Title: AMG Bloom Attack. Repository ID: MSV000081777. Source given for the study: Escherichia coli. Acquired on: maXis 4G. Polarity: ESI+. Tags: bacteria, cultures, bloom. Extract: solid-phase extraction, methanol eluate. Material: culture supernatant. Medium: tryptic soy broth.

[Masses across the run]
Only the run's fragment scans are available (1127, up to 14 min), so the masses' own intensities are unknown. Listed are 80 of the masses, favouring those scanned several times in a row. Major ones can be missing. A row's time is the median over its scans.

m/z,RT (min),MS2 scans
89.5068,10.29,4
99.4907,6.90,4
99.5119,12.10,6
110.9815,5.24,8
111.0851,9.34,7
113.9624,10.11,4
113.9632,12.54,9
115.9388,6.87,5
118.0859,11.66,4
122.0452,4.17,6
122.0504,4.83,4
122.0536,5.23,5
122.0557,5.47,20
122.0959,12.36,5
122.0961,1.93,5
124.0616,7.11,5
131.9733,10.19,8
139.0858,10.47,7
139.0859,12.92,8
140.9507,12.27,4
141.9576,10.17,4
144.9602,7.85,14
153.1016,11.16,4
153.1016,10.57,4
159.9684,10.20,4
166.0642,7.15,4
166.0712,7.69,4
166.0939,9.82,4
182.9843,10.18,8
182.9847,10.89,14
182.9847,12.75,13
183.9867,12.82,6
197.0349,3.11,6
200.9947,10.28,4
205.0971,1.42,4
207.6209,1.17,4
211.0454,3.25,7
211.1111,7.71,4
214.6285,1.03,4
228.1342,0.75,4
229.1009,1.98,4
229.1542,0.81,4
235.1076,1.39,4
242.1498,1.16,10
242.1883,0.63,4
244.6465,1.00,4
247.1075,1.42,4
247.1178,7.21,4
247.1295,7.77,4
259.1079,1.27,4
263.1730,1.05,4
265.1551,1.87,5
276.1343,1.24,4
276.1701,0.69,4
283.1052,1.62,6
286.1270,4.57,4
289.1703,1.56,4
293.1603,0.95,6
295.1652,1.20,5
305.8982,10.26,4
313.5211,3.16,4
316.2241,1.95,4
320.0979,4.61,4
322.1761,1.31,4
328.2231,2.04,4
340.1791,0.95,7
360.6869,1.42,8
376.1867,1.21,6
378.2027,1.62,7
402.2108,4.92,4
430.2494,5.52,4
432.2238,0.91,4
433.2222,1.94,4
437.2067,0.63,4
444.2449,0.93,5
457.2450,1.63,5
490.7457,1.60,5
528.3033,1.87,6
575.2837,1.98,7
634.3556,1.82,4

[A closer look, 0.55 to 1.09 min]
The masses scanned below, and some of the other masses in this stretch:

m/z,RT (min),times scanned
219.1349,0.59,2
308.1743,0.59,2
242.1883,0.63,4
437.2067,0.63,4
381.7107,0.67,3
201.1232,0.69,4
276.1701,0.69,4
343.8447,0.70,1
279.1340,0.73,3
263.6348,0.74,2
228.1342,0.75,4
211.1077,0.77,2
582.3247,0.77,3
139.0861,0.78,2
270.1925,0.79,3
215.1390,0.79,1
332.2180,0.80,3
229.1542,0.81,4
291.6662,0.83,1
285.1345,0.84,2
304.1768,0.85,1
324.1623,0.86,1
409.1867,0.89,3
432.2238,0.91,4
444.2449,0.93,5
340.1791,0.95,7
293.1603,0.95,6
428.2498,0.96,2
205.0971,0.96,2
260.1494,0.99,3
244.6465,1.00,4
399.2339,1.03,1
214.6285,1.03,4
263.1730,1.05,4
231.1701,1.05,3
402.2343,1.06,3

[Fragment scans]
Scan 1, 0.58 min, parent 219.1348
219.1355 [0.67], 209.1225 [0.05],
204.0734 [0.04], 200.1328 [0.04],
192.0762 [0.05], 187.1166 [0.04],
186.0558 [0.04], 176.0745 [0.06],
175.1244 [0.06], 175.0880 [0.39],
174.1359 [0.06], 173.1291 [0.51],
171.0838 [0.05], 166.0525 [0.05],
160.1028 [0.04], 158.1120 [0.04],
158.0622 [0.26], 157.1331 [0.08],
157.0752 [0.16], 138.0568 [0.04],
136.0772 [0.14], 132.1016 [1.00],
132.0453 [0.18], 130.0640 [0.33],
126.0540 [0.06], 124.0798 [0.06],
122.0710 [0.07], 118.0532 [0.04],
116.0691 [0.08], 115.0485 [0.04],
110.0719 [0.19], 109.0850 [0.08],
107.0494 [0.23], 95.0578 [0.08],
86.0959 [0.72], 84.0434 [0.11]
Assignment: [M+H]+ of C9H18N2O4; a weak lead is Serylleucine, CC(C)CC(NC(=O)C(N)CO)C(=O)O or something close to it. Estimated probability 0.55. Class: Carboxylic acids and derivatives.
Annotated peaks:
- 219.1355 precursor
- 173.1291 C8H17N2O2+ (loss of CH2O2)
- 157.1331 C8H17N2O+ (loss of CH2O3)
- 132.1016 C6H14NO2+ (loss of C3H5NO2)
- 130.0640 C9H8N+
- 126.0540 C6H8NO2+
- 116.0691 C5H10NO2+
- 115.0485 C4H7N2O2+
- 107.0494 C7H7O+
- 86.0959 C5H12N+
- 84.0434 C4H6NO+

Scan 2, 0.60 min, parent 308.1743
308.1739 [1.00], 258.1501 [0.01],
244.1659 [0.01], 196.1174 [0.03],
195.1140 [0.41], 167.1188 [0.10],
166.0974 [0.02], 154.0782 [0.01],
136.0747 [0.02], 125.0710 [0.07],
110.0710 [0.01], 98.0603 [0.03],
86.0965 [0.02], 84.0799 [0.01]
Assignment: C14H22N5O3+; most likely C14H21N5O3 as [M+H]+. No structure assigned. Estimated probability 0.82.
Annotated peaks:
- 308.1739 precursor
- 195.1140 C10H15N2O2+
- 167.1188 C9H15N2O+
- 166.0974 C8H12N3O+
- 125.0710 C6H9N2O+
- 98.0603 C5H8NO+
- 86.0965 C5H12N+

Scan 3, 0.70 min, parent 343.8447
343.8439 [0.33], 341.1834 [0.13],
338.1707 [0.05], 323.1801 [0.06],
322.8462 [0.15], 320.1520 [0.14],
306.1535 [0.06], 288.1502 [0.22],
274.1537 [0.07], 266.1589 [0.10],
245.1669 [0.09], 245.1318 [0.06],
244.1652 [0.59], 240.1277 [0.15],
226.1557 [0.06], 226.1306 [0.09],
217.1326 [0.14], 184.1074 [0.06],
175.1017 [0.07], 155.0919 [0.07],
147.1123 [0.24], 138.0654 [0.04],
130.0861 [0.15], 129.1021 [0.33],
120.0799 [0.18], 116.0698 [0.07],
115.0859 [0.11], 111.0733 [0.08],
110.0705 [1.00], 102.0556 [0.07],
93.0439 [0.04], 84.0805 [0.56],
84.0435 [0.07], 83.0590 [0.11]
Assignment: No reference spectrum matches. Formula: undetermined. Fragments with one fitting formula: 116.0698 C5H10NO2+, 115.0859 C5H11N2O+, 102.0556 C4H8NO2+, 84.0805 C5H10N+. Commonly read as 84.0805 (lysine or pipecolate immonium), though other structures fit.

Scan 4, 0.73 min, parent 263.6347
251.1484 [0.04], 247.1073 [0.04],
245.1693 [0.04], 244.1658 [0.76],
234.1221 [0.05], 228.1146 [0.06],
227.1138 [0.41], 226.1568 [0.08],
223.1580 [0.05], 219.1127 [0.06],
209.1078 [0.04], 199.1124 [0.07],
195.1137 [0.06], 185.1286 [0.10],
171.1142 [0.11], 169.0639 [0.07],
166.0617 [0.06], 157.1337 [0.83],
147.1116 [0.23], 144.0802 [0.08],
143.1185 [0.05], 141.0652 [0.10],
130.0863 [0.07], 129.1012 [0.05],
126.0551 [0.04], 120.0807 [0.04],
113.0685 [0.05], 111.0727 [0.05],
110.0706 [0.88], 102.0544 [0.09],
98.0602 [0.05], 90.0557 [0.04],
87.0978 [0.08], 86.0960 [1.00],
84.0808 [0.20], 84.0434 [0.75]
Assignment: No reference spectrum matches. Formula: undetermined.

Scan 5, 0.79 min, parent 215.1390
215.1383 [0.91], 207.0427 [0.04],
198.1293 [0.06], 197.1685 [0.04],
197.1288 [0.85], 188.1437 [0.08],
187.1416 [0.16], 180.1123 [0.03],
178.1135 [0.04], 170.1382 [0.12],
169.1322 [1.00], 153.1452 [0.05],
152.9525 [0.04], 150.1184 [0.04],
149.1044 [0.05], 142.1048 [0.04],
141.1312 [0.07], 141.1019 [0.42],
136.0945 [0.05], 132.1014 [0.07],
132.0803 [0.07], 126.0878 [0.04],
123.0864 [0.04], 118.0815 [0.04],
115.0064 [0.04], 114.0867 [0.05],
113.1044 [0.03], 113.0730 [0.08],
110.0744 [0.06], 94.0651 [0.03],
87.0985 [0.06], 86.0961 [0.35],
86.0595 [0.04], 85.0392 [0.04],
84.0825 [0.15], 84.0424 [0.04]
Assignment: C10H19N2O3+; most likely C10H18N2O3 as [M+H]+. No structure assigned. Estimated probability 0.82.
Annotated peaks:
- 215.1383 precursor
- 197.1288 C10H17N2O2+ (loss of H2O)
- 169.1322 C9H17N2O+ (loss of CH2O2)
- 141.1019 C7H13N2O+ (loss of C3H6O2)
- 132.1014 C6H14NO2+ (loss of C4H5NO)
- 132.0803 C9H10N+
- 86.0961 C5H12N+

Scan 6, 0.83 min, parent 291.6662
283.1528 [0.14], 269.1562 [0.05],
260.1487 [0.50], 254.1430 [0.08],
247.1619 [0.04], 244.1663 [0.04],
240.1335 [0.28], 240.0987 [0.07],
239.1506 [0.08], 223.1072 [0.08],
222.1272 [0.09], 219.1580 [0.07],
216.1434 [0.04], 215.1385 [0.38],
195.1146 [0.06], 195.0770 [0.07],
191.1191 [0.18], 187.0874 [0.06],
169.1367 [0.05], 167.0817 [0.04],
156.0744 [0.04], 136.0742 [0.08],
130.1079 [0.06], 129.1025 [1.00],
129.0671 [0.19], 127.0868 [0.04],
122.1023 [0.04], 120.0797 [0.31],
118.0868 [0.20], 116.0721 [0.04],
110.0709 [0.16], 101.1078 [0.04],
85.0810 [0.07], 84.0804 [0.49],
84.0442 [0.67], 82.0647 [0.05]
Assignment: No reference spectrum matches. Formula: undetermined. Fragments with one fitting formula: 84.0804 C5H10N+. Commonly read as 84.0804 (lysine or pipecolate immonium), though other structures fit.

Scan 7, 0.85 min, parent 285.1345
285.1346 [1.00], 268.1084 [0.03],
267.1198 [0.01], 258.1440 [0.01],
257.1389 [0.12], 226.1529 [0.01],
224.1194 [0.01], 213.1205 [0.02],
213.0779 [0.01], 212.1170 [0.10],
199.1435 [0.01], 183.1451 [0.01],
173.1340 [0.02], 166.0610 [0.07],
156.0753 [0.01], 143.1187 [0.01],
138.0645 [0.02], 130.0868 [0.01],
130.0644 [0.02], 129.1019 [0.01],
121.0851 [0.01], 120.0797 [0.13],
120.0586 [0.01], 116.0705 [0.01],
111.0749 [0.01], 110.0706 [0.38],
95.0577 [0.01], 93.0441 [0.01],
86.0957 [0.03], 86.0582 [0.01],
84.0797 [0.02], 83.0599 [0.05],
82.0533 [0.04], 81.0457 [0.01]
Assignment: [M+H]+ of C15H16N4O2; a weak lead is CYCLO(-HIS-PHE), O=C1NC(Cc2cnc[nH]2)C(=O)NC1Cc1ccccc1 or something close to it. Estimated probability 0.70. Class: Carboxylic acids and derivatives.
Annotated peaks:
- 285.1346 precursor
- 268.1084 C15H14N3O2+ (loss of NH3)
- 257.1389 C14H17N4O+ (loss of CO)
- 212.1170 C13H14N3+ (loss of C2H3NO2)
- 166.0610 C7H8N3O2+
- 138.0645 C6H8N3O+
- 130.0644 C9H8N+
- 120.0797 C8H10N+
- 110.0706 C5H8N3+
- 86.0957 C5H12N+
- 83.0599 C4H7N2+

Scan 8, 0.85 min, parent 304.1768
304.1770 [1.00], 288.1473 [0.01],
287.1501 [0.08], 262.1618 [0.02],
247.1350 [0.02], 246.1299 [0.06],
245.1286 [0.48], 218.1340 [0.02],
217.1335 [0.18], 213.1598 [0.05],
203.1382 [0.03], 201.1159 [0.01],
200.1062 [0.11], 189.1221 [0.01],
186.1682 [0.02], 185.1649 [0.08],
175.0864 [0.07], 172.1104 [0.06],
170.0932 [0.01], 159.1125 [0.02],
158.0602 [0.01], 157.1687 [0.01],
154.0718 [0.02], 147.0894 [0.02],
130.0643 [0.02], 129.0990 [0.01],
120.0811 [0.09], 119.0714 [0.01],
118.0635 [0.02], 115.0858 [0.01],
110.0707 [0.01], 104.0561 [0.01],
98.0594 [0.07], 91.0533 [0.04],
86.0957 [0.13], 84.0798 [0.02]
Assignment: Likely N=C(N)NCCCC1NC(=O)C(Cc2ccccc2)NC1=O or a close isomer (C15H21N5O2, [M+H]+). Estimated probability 0.72. Class: Carboxylic acids and derivatives.
Annotated peaks:
- 304.1770 precursor
- 287.1501 C15H19N4O2+ (loss of NH3)
- 245.1286 C14H17N2O2+ (loss of CH5N3)
- 217.1335 C13H17N2O+ (loss of C2H5N3O)
- 200.1062 C13H14NO+
- 175.0864 C10H11N2O+
- 172.1104 C12H14N+
- 159.1125 C7H15N2O2+
- 154.0718 C5H8N5O+
- 130.0643 C9H8N+
- 120.0811 C8H10N+
- 118.0635 C8H8N+
- 98.0594 C5H8NO+
- 91.0533 C7H7+
- 86.0957 C5H12N+
- 84.0798 C5H10N+

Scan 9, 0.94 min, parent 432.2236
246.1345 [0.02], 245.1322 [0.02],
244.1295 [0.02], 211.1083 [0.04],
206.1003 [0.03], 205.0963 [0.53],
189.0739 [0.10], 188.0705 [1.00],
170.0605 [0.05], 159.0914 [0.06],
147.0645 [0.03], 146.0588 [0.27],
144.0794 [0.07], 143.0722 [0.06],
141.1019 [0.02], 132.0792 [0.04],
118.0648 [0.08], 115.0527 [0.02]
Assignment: [M+H]+ of C21H29N5O5; a weak lead is CC(C)CC(NC(=O)C(N)CC(N)=O)C(=O)NC(Cc1c[nH]c2ccccc12)C(=O)O or something close to it. Estimated probability 0.52. Class: Polypeptides.
Candidates for C21H29N5O5 [M+H]+, with the chance of each:
- CC(C)CC(NC(=O)C(N)CC(N)=O)C(=O)NC(Cc1c[nH]c2ccccc12)C(=O)O 0.23
- CCC(C)C(NC(=O)C(N)CC(N)=O)C(=O)NC(Cc1c[nH]c2ccccc12)C(=O)O 0.07
- something else 0.70
Annotated peaks:
- 205.0963 C11H13N2O2+
- 188.0705 C11H10NO2+
- 170.0605 C11H8NO+
- 159.0914 C10H11N2+
- 146.0588 C9H8NO+
- 144.0794 C10H10N+
- 118.0648 C8H8N+

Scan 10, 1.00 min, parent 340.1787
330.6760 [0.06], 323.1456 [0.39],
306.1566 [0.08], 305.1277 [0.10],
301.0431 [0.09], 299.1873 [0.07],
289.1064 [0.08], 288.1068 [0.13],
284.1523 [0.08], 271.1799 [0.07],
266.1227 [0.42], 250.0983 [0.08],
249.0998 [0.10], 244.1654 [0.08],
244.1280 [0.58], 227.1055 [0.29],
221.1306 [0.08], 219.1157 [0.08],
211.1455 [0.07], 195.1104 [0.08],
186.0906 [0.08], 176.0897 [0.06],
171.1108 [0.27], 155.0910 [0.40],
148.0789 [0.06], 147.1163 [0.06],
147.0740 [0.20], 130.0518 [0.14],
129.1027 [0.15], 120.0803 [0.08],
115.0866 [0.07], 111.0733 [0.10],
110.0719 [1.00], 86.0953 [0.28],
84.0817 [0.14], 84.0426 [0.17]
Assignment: [M+H]+ of C18H21N5O2; best candidate, uncertain: Alogliptin, Cn1c(=O)cc(N2CCCC(N)C2)n(Cc2ccccc2C#N)c1=O. This scan alone may not settle the call. Estimated probability 0.52.
Candidates for C18H21N5O2 [M+H]+, with the chance of each:
- Alogliptin, Cn1c(=O)cc(N2CCCC(N)C2)n(Cc2ccccc2C#N)c1=O 0.52
- something else 0.48
Annotated peaks:
- 284.1523 C15H18N5O+ (loss of C3H4O)
- 227.1055 C15H15O2+
- 186.0906 C12H12NO+
- 155.0910 C6H11N4O+
- 147.1163 C11H15+
- 129.1027 C6H13N2O+
- 120.0803 C8H10N+
- 115.0866 C5H11N2O+
- 110.0719 C5H8N3+
- 86.0953 C5H12N+
- 84.0817 C5H10N+

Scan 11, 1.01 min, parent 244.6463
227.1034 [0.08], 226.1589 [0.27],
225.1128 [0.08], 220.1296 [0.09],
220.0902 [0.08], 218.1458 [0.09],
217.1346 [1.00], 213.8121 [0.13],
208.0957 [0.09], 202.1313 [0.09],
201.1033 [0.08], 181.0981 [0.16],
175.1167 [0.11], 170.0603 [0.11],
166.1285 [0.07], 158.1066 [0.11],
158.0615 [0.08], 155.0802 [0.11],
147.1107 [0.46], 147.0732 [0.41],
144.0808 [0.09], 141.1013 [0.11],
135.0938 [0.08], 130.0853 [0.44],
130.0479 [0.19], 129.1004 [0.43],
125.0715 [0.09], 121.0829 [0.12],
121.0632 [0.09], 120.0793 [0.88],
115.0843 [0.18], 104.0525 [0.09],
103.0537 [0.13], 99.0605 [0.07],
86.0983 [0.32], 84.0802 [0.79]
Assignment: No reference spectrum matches. Formula: undetermined.

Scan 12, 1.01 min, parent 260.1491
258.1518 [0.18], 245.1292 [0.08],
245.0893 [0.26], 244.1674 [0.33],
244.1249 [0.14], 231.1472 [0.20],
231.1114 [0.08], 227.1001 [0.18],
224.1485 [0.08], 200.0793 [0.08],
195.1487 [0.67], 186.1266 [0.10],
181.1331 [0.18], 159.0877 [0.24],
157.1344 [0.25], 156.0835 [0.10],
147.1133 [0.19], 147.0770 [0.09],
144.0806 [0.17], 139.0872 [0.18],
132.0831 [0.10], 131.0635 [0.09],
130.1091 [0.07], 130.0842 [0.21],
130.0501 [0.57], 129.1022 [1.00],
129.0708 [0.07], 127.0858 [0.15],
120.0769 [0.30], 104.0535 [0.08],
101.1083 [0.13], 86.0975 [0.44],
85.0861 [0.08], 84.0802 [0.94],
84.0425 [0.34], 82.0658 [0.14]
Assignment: Best ion formula, uncertain: C13H18N5O+. The call may need more than this one scan. Estimated probability 0.76.
Candidates for C13H17N5O [M+H]+, with the chance of each:
- 1,N6-Hydroxy-epoxyoctenal-adenine, CCCCCC(O)c1cnc2c3[nH]cnc3ncn12 0.50
- something else 0.50
Annotated peaks:
- 200.0793 C11H10N3O+ (loss of C2H8N2)
- 144.0806 C10H10N+
- 139.0872 C7H11N2O+
- 129.1022 C6H13N2O+
- 129.0708 C10H9+
- 127.0858 C6H11N2O+
- 101.1083 C5H13N2+
- 86.0975 C5H12N+
- 84.0802 C5H10N+
- 82.0658 C5H8N+

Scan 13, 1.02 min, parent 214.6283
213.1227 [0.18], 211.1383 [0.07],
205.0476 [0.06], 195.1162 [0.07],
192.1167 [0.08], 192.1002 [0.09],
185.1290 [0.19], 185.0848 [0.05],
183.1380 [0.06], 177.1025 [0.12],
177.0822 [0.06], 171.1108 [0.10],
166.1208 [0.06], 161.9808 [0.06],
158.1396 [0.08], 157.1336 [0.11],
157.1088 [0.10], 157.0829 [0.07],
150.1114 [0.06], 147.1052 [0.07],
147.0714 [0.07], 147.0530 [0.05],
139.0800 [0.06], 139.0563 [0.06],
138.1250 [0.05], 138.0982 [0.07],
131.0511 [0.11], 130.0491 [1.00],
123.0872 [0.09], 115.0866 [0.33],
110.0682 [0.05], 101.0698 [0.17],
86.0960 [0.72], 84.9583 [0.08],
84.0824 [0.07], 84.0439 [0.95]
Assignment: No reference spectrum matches. Formula: undetermined.

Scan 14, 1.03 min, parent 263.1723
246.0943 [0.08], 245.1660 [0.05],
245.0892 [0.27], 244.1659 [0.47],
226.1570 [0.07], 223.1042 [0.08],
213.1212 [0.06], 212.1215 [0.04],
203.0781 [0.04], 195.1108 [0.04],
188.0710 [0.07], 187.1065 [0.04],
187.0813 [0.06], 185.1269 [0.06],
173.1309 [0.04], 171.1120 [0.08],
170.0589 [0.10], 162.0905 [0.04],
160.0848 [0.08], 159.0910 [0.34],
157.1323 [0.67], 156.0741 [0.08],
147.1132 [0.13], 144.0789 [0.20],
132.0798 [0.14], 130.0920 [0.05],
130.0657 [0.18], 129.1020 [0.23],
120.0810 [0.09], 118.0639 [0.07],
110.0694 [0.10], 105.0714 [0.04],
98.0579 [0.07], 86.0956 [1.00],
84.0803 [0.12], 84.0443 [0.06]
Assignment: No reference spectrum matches. Formula: undetermined. Fragments with one fitting formula: 86.0956 C5H12N+, 84.0803 C5H10N+. Commonly read as 86.0956 (leucine or isoleucine immonium), though other structures fit.

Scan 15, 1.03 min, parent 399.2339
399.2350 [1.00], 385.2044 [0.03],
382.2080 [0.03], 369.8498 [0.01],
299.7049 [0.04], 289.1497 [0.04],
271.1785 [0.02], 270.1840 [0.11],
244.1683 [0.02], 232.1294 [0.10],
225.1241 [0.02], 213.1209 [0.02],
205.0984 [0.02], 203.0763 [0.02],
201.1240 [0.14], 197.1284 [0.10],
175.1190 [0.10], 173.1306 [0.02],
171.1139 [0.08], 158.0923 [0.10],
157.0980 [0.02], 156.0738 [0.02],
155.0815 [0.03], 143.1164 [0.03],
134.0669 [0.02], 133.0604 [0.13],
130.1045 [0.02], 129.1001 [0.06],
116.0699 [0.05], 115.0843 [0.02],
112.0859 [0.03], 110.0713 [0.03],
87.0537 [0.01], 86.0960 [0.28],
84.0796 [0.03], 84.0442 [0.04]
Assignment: Best ion formula, uncertain: C17H31N6O5+. Estimated probability 0.62.
Annotated peaks:
- 399.2350 precursor
- 382.2080 C17H28N5O5+ (loss of NH3)
- 289.1497 C11H21N4O5+
- 232.1294 C9H18N3O4+
- 225.1241 C11H17N2O3+
- 205.0984 C11H13N2O2+
- 203.0763 C6H11N4O4+
- 201.1240 C9H17N2O3+
- 197.1284 C10H17N2O2+
- 175.1190 C6H15N4O2+
- 173.1306 C13H17+
- 171.1139 C8H15N2O2+
- 158.0923 C6H12N3O2+
- 157.0980 C7H13N2O2+
- 155.0815 C7H11N2O2+
- 133.0604 C4H9N2O3+
- 116.0699 C5H10NO2+
- 112.0859 C5H10N3+
- 110.0713 C5H8N3+
- 86.0960 C5H12N+
- 84.0796 C5H10N+
- 84.0442 C4H6NO+

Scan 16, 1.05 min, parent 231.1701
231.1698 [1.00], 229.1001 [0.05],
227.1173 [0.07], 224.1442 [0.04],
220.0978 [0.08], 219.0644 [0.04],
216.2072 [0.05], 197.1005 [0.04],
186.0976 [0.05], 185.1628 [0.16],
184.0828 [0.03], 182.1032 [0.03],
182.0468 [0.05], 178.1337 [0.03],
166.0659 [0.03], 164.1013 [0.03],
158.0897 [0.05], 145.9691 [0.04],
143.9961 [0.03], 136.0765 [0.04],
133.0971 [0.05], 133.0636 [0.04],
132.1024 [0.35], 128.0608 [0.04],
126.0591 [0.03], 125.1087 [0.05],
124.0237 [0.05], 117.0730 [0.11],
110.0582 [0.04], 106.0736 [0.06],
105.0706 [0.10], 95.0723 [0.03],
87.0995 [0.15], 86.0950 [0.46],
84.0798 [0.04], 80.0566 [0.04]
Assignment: Best ion formula, uncertain: C11H23N2O3+. Estimated probability 0.70. Class: Carboxylic acids and derivatives.
Candidates for C11H22N2O3 [M+H]+, with the chance of each:
- 2-(5-aminopentanoylamino)-4-methylpentanoic acid, CC(C)CC(NC(=O)CCCCN)C(=O)O 0.14
- Valylleucine, CC(C)CC(NC(=O)C(N)C(C)C)C(=O)O 0.07
- something else 0.79
Annotated peaks:
- 231.1698 precursor
- 185.1628 C10H21N2O+ (loss of CH2O2)
- 136.0765 C8H10NO+
- 133.0971 C5H13N2O2+ (loss of C6H10O)
- 132.1024 C6H14NO2+ (loss of C5H9NO)
- 110.0582 C6H8NO+
- 105.0706 C8H9+
- 86.0950 C5H12N+
- 84.0798 C5H10N+

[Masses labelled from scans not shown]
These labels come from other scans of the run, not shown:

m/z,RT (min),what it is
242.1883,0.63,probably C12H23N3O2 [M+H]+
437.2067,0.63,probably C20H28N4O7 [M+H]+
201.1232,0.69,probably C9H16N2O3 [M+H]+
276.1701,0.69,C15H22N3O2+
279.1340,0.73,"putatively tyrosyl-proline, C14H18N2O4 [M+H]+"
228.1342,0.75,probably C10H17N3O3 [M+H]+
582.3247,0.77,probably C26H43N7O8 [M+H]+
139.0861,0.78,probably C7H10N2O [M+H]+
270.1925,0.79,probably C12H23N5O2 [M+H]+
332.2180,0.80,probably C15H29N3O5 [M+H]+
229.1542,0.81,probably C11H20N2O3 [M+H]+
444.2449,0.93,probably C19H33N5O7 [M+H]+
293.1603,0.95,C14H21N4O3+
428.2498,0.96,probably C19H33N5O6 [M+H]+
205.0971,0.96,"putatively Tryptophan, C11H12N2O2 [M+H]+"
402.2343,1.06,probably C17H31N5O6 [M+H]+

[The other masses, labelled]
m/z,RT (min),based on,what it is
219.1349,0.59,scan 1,"tentatively Serylleucine or an isomer, C9H18N2O4 [M+H]+"
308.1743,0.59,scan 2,probably C14H21N5O3 [M+H]+
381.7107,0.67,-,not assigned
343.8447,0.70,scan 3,not assigned
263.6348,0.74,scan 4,not assigned
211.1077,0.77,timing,probably [M+H-NH3]+ of the molecule that gives 228.1342 (C10H17N3O3)
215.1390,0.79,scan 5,probably C10H18N2O3 [M+H]+
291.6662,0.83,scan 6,not assigned
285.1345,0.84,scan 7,"tentatively CYCLO(-HIS-PHE) or an isomer, C15H16N4O2 [M+H]+"
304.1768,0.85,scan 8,"likely N=C(N)NCCCC1NC(=O)C(Cc2ccccc2)NC1=O or an isomer, C15H21N5O2 [M+H]+"
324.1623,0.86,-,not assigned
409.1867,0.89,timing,probably [2M+H]+ of the molecule that gives 205.0971 (putatively Tryptophan)
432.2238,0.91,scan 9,"tentatively CC(C)CC(NC(=O)C(N)CC(N)=O)C(=O)NC(Cc1c[nH]c2ccccc12)C(=O)O or an isomer, C21H29N5O5 [M+H]+"
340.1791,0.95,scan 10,"tentatively Alogliptin, C18H21N5O2 [M+H]+"
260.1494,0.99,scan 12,tentatively C13H18N5O+
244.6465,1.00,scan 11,not assigned
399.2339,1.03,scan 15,tentatively C17H31N6O5+
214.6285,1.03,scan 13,not assigned
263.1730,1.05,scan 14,not assigned
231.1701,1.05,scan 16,tentatively C11H23N2O3+

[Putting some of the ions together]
- At 0.75 min, 2 masses probably come from one molecule, C10H17N3O3: 228.1342 [M+H]+ and 211.1077 [M+H-NH3]+.
- At 0.96 min, 2 masses probably come from one molecule, putatively Tryptophan (C11H12N2O2): 205.0971 [M+H]+ and 409.1867 [2M+H]+.